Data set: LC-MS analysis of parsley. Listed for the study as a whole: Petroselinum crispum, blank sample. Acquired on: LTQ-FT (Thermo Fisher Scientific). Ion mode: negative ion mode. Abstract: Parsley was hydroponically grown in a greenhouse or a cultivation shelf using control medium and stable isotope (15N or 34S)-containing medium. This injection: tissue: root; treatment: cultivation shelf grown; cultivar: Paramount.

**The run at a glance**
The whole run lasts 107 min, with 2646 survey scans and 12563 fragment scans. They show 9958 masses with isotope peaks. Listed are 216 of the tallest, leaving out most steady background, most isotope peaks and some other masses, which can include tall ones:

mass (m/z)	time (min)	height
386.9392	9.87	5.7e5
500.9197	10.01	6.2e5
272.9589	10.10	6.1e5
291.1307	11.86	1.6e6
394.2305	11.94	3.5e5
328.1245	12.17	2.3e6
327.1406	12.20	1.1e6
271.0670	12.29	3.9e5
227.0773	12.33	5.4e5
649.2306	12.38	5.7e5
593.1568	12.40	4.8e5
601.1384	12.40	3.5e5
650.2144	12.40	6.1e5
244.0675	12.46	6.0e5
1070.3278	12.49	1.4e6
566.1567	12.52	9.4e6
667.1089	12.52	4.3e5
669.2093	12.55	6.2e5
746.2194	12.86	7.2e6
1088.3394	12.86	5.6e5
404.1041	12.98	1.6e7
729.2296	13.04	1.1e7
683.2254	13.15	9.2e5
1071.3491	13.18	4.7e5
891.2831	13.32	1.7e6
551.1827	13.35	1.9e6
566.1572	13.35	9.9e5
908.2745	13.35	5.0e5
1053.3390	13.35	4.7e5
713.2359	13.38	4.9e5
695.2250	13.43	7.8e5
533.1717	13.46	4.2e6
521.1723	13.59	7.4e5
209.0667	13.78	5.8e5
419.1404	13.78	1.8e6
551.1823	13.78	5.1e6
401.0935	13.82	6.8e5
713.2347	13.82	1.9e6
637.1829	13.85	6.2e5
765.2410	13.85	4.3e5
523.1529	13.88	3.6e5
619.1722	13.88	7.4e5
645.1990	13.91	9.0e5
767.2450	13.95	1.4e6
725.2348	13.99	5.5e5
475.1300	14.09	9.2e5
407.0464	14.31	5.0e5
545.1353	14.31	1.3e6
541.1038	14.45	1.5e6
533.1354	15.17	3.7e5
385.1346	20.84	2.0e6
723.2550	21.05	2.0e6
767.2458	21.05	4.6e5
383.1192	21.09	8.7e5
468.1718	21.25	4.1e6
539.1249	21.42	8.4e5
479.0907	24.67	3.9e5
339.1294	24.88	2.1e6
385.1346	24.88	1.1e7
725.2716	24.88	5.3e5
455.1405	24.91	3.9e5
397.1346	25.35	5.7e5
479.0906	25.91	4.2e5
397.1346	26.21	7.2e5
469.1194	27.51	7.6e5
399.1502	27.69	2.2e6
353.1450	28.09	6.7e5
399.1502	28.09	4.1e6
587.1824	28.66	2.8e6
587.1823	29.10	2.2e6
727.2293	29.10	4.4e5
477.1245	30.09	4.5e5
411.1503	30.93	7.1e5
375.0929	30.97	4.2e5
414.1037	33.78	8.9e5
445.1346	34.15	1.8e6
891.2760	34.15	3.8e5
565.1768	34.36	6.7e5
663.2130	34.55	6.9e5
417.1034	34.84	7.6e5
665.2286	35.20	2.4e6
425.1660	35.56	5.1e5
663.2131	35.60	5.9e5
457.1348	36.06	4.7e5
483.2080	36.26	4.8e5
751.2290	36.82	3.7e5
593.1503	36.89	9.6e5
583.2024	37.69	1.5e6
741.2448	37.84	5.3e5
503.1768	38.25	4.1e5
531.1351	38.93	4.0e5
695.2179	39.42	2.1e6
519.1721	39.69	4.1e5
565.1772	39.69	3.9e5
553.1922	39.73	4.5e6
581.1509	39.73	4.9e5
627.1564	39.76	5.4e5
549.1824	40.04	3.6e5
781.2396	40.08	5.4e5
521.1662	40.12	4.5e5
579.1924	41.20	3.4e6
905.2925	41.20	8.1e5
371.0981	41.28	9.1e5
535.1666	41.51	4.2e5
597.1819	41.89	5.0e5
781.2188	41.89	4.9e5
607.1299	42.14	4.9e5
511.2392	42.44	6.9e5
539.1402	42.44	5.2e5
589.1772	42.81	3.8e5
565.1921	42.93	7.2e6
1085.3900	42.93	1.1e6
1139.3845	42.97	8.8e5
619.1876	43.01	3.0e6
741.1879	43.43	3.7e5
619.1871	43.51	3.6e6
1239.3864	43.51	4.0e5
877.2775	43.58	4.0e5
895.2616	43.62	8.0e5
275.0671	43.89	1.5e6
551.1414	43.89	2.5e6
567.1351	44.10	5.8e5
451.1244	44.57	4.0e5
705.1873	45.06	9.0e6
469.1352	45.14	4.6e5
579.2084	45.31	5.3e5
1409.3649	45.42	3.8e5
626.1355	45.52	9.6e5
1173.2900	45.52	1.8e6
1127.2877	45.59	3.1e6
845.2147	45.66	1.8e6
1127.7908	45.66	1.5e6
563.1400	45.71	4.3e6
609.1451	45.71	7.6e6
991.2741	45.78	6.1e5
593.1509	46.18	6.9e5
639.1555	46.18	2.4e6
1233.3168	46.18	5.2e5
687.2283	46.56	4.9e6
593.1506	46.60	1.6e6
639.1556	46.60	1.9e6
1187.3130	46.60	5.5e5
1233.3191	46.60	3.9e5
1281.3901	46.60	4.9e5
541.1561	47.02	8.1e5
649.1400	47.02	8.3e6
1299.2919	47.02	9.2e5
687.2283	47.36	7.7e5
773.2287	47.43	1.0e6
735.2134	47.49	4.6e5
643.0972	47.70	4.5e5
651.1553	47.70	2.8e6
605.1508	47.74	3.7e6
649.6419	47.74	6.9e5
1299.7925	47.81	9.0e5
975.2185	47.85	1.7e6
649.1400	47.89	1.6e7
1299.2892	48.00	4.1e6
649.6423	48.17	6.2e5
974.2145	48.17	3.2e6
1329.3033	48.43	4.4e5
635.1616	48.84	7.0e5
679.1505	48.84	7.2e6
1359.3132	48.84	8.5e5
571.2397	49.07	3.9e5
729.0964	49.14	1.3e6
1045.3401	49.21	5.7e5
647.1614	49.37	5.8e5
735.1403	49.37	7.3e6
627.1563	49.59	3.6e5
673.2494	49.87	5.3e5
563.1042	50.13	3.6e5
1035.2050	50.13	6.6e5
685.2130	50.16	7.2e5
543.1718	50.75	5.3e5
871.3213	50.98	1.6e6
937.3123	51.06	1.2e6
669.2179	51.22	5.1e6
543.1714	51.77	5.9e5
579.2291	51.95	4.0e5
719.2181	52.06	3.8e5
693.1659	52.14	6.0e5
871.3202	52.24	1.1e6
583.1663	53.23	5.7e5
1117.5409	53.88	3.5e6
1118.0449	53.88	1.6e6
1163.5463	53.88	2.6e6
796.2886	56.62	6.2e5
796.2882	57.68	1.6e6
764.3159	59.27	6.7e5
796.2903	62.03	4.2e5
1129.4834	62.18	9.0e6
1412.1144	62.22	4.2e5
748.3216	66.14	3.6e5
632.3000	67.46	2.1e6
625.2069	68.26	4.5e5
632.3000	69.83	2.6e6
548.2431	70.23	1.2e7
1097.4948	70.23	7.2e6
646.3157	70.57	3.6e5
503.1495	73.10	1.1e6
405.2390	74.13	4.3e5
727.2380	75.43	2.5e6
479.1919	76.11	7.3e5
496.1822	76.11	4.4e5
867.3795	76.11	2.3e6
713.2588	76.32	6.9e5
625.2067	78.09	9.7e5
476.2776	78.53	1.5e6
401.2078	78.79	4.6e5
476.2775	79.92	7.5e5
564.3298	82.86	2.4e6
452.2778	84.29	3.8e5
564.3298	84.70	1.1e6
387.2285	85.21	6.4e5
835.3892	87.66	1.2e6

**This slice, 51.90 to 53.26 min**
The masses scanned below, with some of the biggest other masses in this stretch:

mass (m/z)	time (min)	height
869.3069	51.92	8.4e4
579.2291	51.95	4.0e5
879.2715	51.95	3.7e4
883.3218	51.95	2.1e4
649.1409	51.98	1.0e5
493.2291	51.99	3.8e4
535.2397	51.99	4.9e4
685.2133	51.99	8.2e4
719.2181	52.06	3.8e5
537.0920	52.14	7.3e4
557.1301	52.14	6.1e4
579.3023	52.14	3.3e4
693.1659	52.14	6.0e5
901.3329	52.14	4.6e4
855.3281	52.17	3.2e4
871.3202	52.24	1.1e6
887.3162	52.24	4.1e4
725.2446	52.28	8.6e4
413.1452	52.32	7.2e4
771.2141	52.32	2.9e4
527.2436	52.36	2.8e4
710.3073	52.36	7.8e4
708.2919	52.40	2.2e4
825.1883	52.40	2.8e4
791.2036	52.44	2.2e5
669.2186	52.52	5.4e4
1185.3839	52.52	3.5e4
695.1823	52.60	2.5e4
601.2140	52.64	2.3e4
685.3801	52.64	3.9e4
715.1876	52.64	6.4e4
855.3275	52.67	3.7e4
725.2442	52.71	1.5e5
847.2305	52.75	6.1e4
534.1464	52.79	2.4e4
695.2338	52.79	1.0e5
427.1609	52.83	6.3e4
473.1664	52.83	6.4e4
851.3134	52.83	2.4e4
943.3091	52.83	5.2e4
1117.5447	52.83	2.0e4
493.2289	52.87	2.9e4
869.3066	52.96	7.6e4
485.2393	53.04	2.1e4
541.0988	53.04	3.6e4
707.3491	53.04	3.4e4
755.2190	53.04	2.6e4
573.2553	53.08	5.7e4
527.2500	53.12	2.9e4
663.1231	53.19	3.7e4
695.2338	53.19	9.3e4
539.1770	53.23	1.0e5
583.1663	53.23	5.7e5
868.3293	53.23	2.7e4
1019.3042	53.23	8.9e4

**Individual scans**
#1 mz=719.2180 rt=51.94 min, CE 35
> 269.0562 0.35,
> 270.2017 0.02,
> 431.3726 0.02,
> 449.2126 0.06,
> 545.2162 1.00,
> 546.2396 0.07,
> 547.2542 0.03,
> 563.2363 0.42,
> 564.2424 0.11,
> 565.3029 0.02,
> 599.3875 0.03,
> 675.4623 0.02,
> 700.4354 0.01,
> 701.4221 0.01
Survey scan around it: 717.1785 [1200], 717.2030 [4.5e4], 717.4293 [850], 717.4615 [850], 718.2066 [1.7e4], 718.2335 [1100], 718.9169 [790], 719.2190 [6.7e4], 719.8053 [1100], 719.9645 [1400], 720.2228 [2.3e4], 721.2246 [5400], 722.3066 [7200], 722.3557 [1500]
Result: Tentative composition C34H39O17-. A better scan would help confirm this. (p = 0.79).
Peaks:
  449.2126: C31H29O3-
  545.2162: C32H33O8-

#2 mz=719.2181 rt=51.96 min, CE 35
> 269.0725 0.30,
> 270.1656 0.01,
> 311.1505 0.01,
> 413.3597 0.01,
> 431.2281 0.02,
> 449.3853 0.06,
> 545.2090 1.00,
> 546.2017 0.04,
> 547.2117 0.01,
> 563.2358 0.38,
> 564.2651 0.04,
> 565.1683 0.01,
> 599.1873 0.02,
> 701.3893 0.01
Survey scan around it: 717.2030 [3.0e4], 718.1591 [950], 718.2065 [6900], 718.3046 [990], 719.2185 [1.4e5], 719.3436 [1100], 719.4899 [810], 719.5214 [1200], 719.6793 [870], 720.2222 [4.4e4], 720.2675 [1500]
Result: Tentative composition C34H39O17-. A better scan would help confirm this.

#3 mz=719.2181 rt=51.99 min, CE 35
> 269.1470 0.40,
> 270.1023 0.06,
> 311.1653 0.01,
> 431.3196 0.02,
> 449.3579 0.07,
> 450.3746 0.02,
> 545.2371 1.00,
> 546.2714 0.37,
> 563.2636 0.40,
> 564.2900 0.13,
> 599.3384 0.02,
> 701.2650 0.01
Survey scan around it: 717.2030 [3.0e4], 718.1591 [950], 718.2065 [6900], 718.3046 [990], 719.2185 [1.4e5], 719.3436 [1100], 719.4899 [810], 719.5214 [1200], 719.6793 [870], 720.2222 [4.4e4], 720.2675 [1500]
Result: Tentative composition C34H39O17-. A better scan would help confirm this.

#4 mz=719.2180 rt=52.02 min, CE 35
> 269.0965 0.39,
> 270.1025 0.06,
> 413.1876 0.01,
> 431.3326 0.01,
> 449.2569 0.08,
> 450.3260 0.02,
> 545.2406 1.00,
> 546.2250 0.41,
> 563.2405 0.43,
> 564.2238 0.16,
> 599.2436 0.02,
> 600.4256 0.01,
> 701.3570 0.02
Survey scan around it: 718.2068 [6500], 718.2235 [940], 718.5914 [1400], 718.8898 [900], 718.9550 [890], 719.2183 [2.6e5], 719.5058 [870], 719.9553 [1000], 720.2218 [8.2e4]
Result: Tentative composition C34H39O17-. A better scan would help confirm this.

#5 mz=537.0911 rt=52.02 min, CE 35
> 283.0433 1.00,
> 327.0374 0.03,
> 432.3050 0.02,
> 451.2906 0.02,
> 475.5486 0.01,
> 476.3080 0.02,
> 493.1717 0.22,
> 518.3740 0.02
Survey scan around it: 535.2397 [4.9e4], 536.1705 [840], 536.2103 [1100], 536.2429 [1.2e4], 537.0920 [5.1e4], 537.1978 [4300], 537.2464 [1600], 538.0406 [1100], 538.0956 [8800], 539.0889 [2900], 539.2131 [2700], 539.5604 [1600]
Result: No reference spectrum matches. Formula candidates: C20H25O15S-, score 0.12.

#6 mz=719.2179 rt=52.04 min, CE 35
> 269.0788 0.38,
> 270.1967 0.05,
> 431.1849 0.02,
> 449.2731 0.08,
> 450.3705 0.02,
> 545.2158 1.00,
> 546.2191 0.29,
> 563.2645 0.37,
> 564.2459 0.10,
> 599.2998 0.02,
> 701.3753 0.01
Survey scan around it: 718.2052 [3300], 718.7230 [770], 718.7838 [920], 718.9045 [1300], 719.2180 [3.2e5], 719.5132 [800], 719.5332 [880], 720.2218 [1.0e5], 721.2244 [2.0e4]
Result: Tentative composition C34H39O17-. A better scan would help confirm this. (p = 0.79).
Peaks:
  545.2158: C32H33O8-

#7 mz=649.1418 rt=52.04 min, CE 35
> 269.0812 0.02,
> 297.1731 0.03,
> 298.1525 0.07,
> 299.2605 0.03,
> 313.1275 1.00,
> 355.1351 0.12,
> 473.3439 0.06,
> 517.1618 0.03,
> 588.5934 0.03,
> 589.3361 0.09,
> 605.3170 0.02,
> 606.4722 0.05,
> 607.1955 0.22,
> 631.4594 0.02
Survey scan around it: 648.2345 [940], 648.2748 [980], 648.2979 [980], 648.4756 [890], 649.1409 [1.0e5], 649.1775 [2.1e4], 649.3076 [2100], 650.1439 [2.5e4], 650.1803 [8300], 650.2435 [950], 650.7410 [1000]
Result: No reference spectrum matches. Formula candidates: C21H35N2O17P2-, score 0.45.

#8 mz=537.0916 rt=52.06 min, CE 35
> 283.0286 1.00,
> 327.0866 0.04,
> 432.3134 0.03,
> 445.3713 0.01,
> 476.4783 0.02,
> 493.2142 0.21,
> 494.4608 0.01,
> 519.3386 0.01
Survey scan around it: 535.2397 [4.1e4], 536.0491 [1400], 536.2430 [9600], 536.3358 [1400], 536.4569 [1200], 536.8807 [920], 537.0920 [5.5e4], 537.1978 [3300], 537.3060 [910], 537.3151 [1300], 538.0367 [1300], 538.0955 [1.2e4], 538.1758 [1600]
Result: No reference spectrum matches. Formula candidates: C20H25O15S-, score 0.20.

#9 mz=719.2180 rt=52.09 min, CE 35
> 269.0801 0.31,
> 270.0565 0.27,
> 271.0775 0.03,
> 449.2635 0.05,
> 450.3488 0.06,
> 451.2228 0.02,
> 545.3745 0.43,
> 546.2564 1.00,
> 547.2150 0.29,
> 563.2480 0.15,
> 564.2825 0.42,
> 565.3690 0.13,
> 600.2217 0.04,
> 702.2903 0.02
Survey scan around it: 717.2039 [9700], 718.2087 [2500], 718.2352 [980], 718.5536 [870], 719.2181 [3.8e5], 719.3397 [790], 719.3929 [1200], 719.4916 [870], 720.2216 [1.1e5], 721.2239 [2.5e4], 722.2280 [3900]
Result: Tentative composition C34H39O17-. A better scan would help confirm this. Some main peaks are unassigned, so the spectrum may be mixed.

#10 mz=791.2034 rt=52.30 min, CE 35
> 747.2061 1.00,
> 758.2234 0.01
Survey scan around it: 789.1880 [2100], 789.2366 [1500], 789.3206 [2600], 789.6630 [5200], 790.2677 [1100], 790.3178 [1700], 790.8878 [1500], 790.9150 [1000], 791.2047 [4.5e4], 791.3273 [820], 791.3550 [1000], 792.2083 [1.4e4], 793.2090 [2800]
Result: Tentative composition C36H39O20-. A better scan would help confirm this.

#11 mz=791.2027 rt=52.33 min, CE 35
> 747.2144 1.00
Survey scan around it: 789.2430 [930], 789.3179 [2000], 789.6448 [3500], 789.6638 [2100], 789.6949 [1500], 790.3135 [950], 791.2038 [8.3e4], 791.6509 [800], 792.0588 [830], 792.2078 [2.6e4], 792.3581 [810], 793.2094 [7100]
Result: Tentative composition C36H39O20-. A better scan would help confirm this. (p = 0.84).
Peaks:
  747.2144: C35H39O18- (loss of CO2)

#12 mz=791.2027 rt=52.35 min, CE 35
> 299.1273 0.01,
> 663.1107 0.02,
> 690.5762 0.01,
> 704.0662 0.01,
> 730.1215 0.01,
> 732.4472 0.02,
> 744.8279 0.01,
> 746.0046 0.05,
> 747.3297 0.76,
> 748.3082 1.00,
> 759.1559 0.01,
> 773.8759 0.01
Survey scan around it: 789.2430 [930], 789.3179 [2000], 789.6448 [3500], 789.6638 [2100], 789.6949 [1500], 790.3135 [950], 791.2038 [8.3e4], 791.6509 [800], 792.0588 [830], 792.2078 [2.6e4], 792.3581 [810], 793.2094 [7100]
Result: Tentative composition C36H39O20-. A better scan would help confirm this. Some main peaks are unassigned, so the spectrum may be mixed.

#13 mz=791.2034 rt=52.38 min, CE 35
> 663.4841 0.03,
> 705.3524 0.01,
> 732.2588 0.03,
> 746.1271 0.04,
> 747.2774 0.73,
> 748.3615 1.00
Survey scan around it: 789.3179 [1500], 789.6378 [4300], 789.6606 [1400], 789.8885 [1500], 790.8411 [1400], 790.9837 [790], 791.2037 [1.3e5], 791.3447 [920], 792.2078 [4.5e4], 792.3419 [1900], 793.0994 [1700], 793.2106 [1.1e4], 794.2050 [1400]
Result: Tentative composition C36H39O20-. A better scan would help confirm this. Some main peaks are unassigned, so the spectrum may be mixed.

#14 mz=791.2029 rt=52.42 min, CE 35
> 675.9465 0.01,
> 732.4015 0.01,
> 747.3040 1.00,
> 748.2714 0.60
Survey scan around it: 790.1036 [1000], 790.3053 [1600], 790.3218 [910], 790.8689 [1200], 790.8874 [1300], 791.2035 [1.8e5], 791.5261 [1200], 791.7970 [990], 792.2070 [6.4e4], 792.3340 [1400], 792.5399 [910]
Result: Tentative composition C36H39O20-. A better scan would help confirm this. Some main peaks are unassigned, so the spectrum may be mixed.

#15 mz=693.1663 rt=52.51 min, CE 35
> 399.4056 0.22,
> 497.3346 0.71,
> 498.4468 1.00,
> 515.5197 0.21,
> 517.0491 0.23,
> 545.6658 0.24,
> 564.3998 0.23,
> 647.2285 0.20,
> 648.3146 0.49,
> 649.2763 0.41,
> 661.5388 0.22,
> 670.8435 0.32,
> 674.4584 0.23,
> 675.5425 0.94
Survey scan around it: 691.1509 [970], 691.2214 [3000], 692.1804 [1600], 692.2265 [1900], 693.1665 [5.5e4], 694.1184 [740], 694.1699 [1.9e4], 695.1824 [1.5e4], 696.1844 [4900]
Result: Tentative composition C31H33O18-. Some main peaks are unassigned, so the spectrum may be mixed.

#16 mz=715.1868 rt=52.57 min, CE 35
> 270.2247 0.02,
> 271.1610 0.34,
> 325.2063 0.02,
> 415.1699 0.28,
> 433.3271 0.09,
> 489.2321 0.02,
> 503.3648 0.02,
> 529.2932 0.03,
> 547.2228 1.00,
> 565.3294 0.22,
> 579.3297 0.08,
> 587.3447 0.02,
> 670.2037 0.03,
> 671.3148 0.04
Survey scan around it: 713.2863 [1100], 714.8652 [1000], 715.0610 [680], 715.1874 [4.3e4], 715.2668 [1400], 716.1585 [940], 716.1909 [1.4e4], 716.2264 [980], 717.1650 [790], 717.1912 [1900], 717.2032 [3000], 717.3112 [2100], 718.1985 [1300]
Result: Tentative composition C34H35O17-. A better scan would help confirm this.

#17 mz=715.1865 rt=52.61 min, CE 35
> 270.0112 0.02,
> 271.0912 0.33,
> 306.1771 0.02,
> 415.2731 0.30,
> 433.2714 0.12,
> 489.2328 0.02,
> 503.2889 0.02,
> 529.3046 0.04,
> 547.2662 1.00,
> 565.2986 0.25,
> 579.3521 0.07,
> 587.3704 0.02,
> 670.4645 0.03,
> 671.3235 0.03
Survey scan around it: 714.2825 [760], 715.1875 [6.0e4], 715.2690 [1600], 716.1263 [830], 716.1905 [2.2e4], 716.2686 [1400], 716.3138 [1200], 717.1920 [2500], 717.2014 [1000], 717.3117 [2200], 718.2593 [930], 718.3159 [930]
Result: Tentative composition C34H35O17-. A better scan would help confirm this. Some main peaks are unassigned, so the spectrum may be mixed.

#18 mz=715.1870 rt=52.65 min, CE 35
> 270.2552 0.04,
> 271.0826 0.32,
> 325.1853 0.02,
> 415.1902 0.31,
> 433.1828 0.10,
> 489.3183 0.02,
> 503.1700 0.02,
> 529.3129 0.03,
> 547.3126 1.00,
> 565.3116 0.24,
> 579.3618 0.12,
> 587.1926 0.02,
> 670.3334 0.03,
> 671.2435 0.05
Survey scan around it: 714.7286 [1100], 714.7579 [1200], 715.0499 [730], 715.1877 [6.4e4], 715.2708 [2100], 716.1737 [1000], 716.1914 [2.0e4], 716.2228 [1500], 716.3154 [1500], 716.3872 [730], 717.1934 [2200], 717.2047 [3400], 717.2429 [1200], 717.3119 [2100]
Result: Tentative composition C34H35O17-. A better scan would help confirm this. Some main peaks are unassigned, so the spectrum may be mixed.

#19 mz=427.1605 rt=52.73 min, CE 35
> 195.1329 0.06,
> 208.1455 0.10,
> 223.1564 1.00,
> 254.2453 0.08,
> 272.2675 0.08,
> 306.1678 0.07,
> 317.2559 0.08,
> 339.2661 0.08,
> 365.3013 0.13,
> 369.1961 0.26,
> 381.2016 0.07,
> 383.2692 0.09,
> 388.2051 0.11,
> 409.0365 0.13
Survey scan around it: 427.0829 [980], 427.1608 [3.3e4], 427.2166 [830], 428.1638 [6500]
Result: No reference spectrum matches. Formula candidates: C22H24FN4O2S-, score 0.19.

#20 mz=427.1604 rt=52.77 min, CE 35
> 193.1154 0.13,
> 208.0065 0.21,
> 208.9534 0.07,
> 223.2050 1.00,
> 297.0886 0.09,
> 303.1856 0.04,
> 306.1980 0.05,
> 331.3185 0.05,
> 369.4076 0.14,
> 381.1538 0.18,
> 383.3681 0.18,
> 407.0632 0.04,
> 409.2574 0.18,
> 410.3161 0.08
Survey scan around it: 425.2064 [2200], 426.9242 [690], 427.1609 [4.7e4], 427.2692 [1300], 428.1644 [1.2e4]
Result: Tentative composition C20H27O10-.

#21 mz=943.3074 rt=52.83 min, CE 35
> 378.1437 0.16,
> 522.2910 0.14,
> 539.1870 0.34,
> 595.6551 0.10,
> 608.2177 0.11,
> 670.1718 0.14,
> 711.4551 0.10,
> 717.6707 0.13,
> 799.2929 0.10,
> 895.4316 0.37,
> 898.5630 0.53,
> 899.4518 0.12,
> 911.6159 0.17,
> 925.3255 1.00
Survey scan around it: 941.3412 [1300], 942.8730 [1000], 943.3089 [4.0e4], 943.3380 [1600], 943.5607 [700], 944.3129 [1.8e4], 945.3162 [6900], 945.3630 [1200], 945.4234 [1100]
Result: Tentative composition C42H55O24-. Some main peaks are unassigned, so the spectrum may be mixed.

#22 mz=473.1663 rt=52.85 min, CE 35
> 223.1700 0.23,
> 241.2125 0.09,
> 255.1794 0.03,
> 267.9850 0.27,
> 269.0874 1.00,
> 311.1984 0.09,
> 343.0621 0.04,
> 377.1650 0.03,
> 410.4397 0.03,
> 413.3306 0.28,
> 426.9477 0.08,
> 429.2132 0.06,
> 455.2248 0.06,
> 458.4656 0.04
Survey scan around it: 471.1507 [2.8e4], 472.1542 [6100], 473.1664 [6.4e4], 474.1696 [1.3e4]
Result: Tentative composition C21H29O12-. (p = 0.66).
Peaks:
  223.1700: C14H23O2-
  269.0874: C9H17O9-

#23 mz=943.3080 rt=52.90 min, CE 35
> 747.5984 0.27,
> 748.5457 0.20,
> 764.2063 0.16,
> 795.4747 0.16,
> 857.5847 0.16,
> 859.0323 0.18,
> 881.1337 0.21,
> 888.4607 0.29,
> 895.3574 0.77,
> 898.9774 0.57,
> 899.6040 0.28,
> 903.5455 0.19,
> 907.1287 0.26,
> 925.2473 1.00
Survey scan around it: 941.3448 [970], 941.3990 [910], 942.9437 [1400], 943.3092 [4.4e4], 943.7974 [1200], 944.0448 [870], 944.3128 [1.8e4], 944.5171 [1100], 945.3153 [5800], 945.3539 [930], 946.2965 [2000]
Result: Tentative composition C42H55O24-. Some main peaks are unassigned, so the spectrum may be mixed.

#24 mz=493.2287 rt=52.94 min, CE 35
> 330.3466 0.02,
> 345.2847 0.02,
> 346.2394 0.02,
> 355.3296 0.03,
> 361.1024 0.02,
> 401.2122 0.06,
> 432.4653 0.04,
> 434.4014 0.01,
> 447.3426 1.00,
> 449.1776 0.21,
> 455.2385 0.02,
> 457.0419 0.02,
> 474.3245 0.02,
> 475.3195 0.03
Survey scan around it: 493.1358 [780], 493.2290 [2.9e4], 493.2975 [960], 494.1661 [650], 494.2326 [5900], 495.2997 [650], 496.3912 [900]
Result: Tentative composition C22H37O12-. A better scan would help confirm this. Some main peaks are unassigned, so the spectrum may be mixed.

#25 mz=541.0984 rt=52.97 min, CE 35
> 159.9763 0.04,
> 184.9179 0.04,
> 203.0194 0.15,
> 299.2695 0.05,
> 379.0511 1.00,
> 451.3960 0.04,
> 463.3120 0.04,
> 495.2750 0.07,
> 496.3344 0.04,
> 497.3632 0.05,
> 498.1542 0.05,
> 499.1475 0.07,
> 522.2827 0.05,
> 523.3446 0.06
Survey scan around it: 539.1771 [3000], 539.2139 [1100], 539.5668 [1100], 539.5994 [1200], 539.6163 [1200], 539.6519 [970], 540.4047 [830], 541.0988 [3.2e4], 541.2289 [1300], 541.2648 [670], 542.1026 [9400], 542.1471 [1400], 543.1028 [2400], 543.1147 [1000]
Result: Tentative composition C26H21O13-.

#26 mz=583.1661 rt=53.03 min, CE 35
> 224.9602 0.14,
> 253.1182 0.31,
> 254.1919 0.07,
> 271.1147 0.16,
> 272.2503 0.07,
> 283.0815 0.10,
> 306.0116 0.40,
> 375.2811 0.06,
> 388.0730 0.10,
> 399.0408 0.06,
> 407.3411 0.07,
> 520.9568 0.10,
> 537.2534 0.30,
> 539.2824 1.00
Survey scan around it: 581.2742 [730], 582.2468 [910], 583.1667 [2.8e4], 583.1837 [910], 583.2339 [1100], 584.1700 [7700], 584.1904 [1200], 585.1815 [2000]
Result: Tentative composition C26H31O15-. A better scan would help confirm this. Some main peaks are unassigned, so the spectrum may be mixed.

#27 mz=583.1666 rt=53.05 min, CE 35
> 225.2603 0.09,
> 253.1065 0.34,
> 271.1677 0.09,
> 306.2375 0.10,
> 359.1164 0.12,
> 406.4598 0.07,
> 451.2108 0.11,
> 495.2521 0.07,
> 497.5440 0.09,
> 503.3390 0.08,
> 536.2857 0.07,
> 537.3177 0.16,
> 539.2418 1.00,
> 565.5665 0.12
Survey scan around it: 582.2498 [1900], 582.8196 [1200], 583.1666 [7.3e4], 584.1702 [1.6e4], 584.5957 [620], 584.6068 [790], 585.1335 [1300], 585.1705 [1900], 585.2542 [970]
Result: Tentative composition C26H31O15-. A better scan would help confirm this. Some main peaks are unassigned, so the spectrum may be mixed.

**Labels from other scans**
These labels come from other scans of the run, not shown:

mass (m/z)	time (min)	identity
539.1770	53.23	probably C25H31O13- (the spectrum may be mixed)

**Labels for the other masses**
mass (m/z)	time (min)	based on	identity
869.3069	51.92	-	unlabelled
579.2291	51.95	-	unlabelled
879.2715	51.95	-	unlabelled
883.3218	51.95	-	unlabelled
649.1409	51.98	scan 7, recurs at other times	unlabelled (perhaps background, or a peak's tail)
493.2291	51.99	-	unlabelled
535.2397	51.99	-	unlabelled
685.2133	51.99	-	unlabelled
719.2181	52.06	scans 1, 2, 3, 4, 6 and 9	tentatively C34H39O17-
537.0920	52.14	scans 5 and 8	unlabelled
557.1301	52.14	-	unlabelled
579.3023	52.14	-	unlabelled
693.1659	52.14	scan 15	tentatively C31H33O18- (the spectrum may be mixed)
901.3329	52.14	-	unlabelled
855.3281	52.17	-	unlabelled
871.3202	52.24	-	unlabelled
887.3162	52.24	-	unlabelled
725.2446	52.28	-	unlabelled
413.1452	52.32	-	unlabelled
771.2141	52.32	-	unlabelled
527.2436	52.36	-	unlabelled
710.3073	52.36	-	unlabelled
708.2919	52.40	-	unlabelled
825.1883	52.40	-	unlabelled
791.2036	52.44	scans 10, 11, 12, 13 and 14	tentatively C36H39O20-
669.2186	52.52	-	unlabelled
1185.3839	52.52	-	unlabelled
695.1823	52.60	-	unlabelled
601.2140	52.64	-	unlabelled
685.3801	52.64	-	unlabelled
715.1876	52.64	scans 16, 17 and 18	tentatively C34H35O17-
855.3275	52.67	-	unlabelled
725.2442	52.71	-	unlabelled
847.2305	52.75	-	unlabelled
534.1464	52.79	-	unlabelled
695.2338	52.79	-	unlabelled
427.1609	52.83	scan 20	tentatively C20H27O10-
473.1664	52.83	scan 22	tentatively C21H29O12-
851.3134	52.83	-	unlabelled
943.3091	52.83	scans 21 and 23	tentatively C42H55O24- (the spectrum may be mixed)
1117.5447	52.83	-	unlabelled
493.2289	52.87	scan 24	tentatively C22H37O12- (the spectrum may be mixed)
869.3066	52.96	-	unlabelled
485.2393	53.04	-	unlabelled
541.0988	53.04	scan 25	tentatively C26H21O13-
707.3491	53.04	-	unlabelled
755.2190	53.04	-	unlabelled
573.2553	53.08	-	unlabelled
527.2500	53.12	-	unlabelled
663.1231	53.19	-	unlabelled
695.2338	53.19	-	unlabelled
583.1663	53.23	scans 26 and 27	tentatively C26H31O15- (the spectrum may be mixed)
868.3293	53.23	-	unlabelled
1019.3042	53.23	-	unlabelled